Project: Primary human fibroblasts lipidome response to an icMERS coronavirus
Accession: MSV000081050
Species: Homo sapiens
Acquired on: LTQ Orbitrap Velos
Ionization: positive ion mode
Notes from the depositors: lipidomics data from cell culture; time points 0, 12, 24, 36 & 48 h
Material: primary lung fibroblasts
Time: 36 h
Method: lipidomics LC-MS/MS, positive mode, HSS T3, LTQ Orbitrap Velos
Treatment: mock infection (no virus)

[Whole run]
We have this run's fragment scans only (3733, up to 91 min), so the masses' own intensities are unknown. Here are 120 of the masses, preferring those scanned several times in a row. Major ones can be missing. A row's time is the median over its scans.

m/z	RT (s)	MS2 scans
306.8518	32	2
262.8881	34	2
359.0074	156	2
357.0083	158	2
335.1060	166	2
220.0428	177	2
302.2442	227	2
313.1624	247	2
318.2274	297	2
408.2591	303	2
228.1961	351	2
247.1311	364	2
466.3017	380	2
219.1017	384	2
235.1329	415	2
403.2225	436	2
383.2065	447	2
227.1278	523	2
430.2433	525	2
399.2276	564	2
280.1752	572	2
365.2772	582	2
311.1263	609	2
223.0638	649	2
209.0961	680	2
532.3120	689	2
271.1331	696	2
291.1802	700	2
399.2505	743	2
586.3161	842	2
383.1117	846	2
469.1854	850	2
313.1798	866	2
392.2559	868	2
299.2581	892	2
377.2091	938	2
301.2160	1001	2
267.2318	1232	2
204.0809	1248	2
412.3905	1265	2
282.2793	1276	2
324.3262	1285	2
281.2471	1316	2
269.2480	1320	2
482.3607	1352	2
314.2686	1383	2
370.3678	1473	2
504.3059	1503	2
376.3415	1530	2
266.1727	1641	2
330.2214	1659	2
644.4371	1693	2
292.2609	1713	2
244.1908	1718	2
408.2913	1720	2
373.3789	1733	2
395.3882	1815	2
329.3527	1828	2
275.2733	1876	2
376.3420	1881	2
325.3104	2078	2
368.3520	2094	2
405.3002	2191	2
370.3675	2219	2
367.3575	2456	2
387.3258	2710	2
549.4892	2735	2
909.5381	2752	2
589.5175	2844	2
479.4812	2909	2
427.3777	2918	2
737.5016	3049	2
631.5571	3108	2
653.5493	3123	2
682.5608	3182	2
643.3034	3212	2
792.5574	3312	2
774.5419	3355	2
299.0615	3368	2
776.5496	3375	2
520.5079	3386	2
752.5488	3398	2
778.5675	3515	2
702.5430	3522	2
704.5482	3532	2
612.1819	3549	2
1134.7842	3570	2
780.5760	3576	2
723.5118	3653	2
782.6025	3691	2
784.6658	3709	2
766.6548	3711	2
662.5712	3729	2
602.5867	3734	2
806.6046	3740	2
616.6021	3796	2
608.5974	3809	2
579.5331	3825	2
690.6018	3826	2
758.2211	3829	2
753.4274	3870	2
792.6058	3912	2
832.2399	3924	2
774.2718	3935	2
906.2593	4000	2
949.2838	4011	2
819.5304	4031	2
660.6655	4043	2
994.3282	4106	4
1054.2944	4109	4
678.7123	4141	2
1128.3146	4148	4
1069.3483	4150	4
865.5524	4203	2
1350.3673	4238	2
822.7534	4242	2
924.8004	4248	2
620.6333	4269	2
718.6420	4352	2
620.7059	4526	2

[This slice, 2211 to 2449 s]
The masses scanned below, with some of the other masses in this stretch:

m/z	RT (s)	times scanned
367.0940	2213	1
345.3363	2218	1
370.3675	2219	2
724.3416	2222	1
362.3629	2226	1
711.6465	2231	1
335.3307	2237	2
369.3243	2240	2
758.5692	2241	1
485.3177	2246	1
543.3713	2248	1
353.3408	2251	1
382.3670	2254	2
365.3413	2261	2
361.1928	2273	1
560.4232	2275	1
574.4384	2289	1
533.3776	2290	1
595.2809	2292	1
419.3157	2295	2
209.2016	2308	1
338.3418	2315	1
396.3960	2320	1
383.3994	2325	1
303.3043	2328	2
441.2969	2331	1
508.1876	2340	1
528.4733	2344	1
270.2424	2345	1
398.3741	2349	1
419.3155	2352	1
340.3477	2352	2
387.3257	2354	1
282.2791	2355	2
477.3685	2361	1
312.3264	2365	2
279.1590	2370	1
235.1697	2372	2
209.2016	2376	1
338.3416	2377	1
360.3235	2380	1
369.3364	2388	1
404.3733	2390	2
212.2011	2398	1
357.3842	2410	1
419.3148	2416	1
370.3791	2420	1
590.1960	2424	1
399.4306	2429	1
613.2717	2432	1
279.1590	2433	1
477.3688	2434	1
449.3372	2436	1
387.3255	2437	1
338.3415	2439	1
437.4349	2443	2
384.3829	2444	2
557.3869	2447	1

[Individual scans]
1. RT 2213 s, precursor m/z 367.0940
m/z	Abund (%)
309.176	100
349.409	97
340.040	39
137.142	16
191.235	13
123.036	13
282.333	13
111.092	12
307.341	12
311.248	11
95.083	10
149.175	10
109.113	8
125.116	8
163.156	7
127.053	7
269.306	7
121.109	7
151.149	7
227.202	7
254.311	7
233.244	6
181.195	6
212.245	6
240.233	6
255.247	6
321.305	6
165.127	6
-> By mass alone: 165.127 C11H17O+, 163.156 C6H19N4O+, 111.092 C6H11N2+.

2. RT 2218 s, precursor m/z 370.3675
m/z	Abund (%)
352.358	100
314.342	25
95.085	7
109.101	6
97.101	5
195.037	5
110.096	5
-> C23H48NO2+; most likely C23H47NO2 as [M+H]+. No structure assigned.
Annotated peaks:
- 352.358 C23H46NO+ loss of H2O
- 314.342 C20H44NO+ loss of C3H4O
- 110.096 C7H12N+
- 109.101 C8H13+
- 97.101 C7H13+
- 95.085 C7H11+

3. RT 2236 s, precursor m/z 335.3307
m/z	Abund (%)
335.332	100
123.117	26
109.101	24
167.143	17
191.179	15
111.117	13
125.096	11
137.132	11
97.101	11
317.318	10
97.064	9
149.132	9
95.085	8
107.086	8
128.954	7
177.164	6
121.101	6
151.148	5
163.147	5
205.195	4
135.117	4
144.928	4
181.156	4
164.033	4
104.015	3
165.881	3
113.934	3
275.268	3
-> The ion is C23H43O+.
Annotated peaks:
- 335.332 C23H43O+ (precursor)
- 205.195 C15H25+
- 191.179 C14H23+
- 177.164 C13H21+
- 167.143 C11H19O+
- 163.147 C12H19+
- 151.148 C11H19+
- 149.132 C11H17+
- 137.132 C10H17+
- 135.117 C10H15+
- 125.096 C8H13O+
- 123.117 C9H15+
- 121.101 C9H13+
- 111.117 C8H15+
- 109.101 C8H13+
- 107.086 C8H11+
- 97.101 C7H13+
- 97.064 C6H9O+
- 95.085 C7H11+

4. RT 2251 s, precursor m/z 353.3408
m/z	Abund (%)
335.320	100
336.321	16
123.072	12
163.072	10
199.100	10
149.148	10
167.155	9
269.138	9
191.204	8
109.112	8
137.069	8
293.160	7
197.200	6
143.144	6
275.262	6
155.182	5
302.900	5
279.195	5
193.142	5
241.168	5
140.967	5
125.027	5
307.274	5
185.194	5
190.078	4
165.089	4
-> Best ion formula, uncertain: C23H45O2+. This scan alone may not settle the call. Some main peaks are unassigned, so the spectrum may be mixed.

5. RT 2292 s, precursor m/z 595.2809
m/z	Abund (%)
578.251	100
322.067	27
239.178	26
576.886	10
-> Not annotated.

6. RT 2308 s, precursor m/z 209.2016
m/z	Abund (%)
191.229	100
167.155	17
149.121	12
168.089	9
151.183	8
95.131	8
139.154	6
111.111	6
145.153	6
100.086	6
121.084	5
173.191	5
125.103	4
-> Precursor loses C3H6 to 167.155. By mass alone: 167.155 C10H19N2+.

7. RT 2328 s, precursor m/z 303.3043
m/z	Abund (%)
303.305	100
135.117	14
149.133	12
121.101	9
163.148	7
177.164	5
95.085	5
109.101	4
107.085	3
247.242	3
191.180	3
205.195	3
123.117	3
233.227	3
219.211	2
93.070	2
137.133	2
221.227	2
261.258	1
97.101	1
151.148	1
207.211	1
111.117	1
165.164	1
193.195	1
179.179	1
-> The ion is C22H39+.
Annotated peaks:
- 303.305 C22H39+ (precursor)
- 261.258 C19H33+ loss of C3H6
- 247.242 C18H31+ loss of C4H8
- 233.227 C17H29+ loss of C5H10
- 221.227 C16H29+ loss of C6H10
- 219.211 C16H27+ loss of C6H12
- 207.211 C15H27+ loss of C7H12
- 205.195 C15H25+ loss of C7H14
- 193.195 C14H25+
- 191.180 C14H23+
- 179.179 C13H23+
- 177.164 C13H21+
- 165.164 C12H21+
- 163.148 C12H19+
- 151.148 C11H19+
- 149.133 C11H17+
- 137.133 C10H17+
- 135.117 C10H15+
- 123.117 C9H15+
- 121.101 C9H13+
- 111.117 C8H15+
- 109.101 C8H13+
- 107.085 C8H11+
- 97.101 C7H13+
- 95.085 C7H11+
- 93.070 C7H9+

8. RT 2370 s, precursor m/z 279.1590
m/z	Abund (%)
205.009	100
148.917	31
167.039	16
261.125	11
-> Best ion formula, uncertain: C16H23O4+. This scan alone may not settle the call. Some main peaks are unassigned, so the spectrum may be mixed.

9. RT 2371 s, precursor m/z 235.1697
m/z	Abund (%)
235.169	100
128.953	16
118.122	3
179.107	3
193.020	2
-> Precursor loses C4H8 to 179.107.

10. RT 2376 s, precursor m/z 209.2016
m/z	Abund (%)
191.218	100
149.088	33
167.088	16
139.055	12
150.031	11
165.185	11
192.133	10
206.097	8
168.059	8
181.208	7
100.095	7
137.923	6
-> Best ion formula, uncertain: C13H25N2+. This scan alone may not settle the call. Some main peaks are unassigned, so the spectrum may be mixed.

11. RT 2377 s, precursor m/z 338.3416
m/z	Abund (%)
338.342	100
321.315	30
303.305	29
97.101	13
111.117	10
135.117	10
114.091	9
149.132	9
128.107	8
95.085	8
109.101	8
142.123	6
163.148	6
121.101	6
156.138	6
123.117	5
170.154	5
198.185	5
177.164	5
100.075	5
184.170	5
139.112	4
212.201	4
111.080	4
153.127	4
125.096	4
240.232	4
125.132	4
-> [M+H]+ of FA 22:1 amide, C22H43NO; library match, given at the level the spectrum supports. The chain is known only by its carbons and double bonds.
Annotated peaks:
- 338.342 C22H44NO+ (precursor)
- 321.315 C22H41O+ loss of NH3
- 303.305 C22H39+ loss of H2O + NH3
- 240.232 C15H30NO+ loss of C7H14
- 212.201 C13H26NO+
- 198.185 C12H24NO+
- 184.170 C11H22NO+
- 177.164 C13H21+
- 170.154 C10H20NO+
- 163.148 C12H19+
- 156.138 C9H18NO+
- 153.127 C10H17O+
- 149.132 C11H17+
- 142.123 C8H16NO+
- 139.112 C9H15O+
- 135.117 C10H15+
- 128.107 C7H14NO+
- 125.132 C9H17+
- 123.117 C9H15+
- 121.101 C9H13+
- 114.091 C6H12NO+
- 111.117 C8H15+
- 109.101 C8H13+
- 97.101 C7H13+

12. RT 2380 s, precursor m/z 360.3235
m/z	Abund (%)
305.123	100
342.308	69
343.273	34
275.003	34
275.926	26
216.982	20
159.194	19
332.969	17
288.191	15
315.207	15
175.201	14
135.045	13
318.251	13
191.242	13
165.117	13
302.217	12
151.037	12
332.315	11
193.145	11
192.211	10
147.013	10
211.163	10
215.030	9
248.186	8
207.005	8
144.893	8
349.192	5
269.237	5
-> Appears at about the same time as scan 11, and the two masses fit one molecule, C22H43NO, as [M+H]+ there and [M+Na]+ here. That would make the ion C22H43NNaO+.

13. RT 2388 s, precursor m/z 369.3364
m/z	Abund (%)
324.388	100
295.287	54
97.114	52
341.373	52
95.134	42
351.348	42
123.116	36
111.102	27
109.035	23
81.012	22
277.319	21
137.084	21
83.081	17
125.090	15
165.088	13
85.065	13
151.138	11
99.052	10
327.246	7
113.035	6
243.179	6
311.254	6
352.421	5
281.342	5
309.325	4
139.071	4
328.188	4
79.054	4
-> The ion is C23H45O3+. This scan alone may not settle the call.

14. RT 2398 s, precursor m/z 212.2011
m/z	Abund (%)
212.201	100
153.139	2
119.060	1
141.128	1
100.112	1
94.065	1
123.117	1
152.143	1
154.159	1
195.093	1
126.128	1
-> C13H26NO+; most likely C13H25NO as [M+H]+. No structure assigned.
Annotated peaks:
- 212.201 C13H26NO+ (precursor)
- 154.159 C10H20N+ loss of C3H6O
- 152.143 C10H18N+ loss of C3H8O
- 141.128 C9H17O+ loss of C4H9N
- 126.128 C8H16N+ loss of C5H10O
- 123.117 C9H15+ loss of C4H11NO
- 100.112 C6H14N+
- 94.065 C6H8N+

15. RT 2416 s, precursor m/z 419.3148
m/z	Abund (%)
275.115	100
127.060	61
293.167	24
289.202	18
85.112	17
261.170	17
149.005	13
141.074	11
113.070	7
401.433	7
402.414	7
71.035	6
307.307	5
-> The ion is C26H43O4+. This scan alone may not settle the call. Some main peaks are unassigned, so the spectrum may be mixed.

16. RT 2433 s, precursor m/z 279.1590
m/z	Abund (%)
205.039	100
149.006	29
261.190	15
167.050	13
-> The ion is C16H23O4+. This scan alone may not settle the call. Some main peaks are unassigned, so the spectrum may be mixed.

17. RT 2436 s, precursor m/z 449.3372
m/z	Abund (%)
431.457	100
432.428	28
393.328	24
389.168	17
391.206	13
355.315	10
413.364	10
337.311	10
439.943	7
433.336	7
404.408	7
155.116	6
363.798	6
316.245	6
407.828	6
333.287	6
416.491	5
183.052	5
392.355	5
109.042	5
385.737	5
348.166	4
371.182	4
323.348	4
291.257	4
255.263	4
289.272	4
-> Best ion formula, uncertain: C26H45N2O4+. This scan alone may not settle the call. Some main peaks are unassigned, so the spectrum may be mixed.

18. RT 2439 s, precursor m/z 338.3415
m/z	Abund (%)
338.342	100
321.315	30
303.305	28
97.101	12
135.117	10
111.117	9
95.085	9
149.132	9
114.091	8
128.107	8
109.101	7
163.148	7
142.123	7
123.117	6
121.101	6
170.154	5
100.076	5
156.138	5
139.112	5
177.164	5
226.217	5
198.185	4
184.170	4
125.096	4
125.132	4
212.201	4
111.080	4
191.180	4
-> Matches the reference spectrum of FA 22:1 amide: C22H43NO, ion [M+H]+. Double-bond position and branching are not determined.
Annotated peaks:
- 338.342 C22H44NO+ (precursor)
- 321.315 C22H41O+ loss of NH3
- 303.305 C22H39+ loss of H2O + NH3
- 226.217 C14H28NO+
- 212.201 C13H26NO+
- 198.185 C12H24NO+
- 184.170 C11H22NO+
- 177.164 C13H21+
- 170.154 C10H20NO+
- 163.148 C12H19+
- 156.138 C9H18NO+
- 149.132 C11H17+
- 142.123 C8H16NO+
- 139.112 C9H15O+
- 135.117 C10H15+
- 128.107 C7H14NO+
- 125.132 C9H17+
- 123.117 C9H15+
- 121.101 C9H13+
- 114.091 C6H12NO+
- 111.117 C8H15+
- 109.101 C8H13+
- 97.101 C7H13+

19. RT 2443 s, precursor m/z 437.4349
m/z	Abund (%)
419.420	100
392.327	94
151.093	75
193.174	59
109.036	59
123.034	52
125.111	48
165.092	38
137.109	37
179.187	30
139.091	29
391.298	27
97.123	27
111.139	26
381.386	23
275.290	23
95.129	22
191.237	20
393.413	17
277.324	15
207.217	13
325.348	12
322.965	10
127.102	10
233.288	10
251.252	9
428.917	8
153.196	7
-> The ion is C29H57O2+. This scan alone may not settle the call. Some main peaks are unassigned, so the spectrum may be mixed.

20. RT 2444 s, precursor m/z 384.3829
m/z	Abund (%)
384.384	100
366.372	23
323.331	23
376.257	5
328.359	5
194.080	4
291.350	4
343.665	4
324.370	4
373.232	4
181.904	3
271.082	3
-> The ion is C24H50NO2+.
Candidates for C24H49NO2 [M+H]+, with the chance of each:
- NAE 22:0, CCCCCCCCCCCCCCCCCCCCCC(=O)NCCO 27%
- 8-(hexadecylamino)octanoic acid, CCCCCCCCCCCCCCCCNCCCCCCCC(=O)O 5%
- not listed 68%
Annotated peaks:
- 384.384 C24H50NO2+ (precursor)
- 366.372 C24H48NO+ loss of H2O
- 323.331 C22H43O+ loss of C2H7NO

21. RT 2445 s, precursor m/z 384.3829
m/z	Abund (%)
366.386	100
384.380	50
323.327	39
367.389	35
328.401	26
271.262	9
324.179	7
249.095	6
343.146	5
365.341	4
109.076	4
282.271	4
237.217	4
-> Best ion formula, uncertain: C24H50NO2+. Some main peaks are unassigned, so the spectrum may be mixed.

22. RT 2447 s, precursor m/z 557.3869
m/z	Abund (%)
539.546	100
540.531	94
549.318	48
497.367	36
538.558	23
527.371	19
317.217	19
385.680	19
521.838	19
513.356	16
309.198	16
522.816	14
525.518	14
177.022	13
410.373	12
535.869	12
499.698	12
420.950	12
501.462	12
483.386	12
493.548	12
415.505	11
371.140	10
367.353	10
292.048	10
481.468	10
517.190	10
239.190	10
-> Precursor loses C2H4O2 to 497.367, C2H2O3 to 483.386.

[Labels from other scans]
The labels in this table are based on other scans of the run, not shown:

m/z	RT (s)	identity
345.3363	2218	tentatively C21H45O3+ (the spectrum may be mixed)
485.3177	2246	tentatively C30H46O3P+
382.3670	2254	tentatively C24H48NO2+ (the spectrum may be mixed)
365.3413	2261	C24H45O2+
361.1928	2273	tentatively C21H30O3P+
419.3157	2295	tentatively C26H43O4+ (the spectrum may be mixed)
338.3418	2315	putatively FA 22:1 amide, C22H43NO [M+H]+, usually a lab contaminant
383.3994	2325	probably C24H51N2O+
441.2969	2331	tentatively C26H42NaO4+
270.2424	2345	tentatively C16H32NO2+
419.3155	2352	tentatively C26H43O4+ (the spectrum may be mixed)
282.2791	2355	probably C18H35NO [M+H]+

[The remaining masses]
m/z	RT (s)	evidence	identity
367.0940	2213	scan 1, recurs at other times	unknown (perhaps background, or a peak's tail)
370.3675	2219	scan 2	probably C23H47NO2 [M+H]+
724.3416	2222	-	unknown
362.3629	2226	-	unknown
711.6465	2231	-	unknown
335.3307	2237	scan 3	C23H43O+
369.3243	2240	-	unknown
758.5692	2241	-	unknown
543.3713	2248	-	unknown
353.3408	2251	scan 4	tentatively C23H45O2+ (the spectrum may be mixed)
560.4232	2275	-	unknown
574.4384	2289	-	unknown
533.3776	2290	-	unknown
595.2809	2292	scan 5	unknown
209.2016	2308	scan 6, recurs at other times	unknown (perhaps background, or a peak's tail)
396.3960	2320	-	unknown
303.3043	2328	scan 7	C22H39+
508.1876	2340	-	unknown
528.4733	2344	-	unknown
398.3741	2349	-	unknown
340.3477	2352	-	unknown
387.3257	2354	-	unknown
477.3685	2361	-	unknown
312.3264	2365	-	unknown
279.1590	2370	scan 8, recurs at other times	tentatively C16H23O4+ (the spectrum may be mixed) (perhaps background, or a peak's tail)
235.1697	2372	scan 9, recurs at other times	unknown (perhaps background, or a peak's tail)
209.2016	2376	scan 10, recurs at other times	tentatively C13H25N2+ (the spectrum may be mixed) (perhaps background, or a peak's tail)
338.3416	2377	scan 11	putatively FA 22:1 amide, C22H43NO [M+H]+, usually a lab contaminant
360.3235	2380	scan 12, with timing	probably [M+Na]+ of the molecule that gives 338.3416 (putatively FA 22:1 amide), usually a lab contaminant
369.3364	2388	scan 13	probably C23H45O3+
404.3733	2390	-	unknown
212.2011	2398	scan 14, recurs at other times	probably C13H25NO [M+H]+ (perhaps background, or a peak's tail)
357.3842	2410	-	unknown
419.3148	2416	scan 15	probably C26H43O4+ (the spectrum may be mixed)
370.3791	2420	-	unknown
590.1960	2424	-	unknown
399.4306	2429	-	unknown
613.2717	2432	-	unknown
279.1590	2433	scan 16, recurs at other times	probably C16H23O4+ (the spectrum may be mixed) (perhaps background, or a peak's tail)
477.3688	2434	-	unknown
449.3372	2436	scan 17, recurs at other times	tentatively C26H45N2O4+ (the spectrum may be mixed) (perhaps background, or a peak's tail)
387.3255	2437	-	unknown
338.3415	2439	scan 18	putatively FA 22:1 amide, C22H43NO [M+H]+, usually a lab contaminant
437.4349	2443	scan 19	probably C29H57O2+ (the spectrum may be mixed)
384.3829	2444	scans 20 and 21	C24H50NO2+
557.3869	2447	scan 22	unknown

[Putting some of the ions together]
- At 2377 s, 2 masses probably come from one molecule, putatively FA 22:1 amide (C22H43NO), usually a lab contaminant: 338.3416 [M+H]+ and 360.3235 [M+Na]+.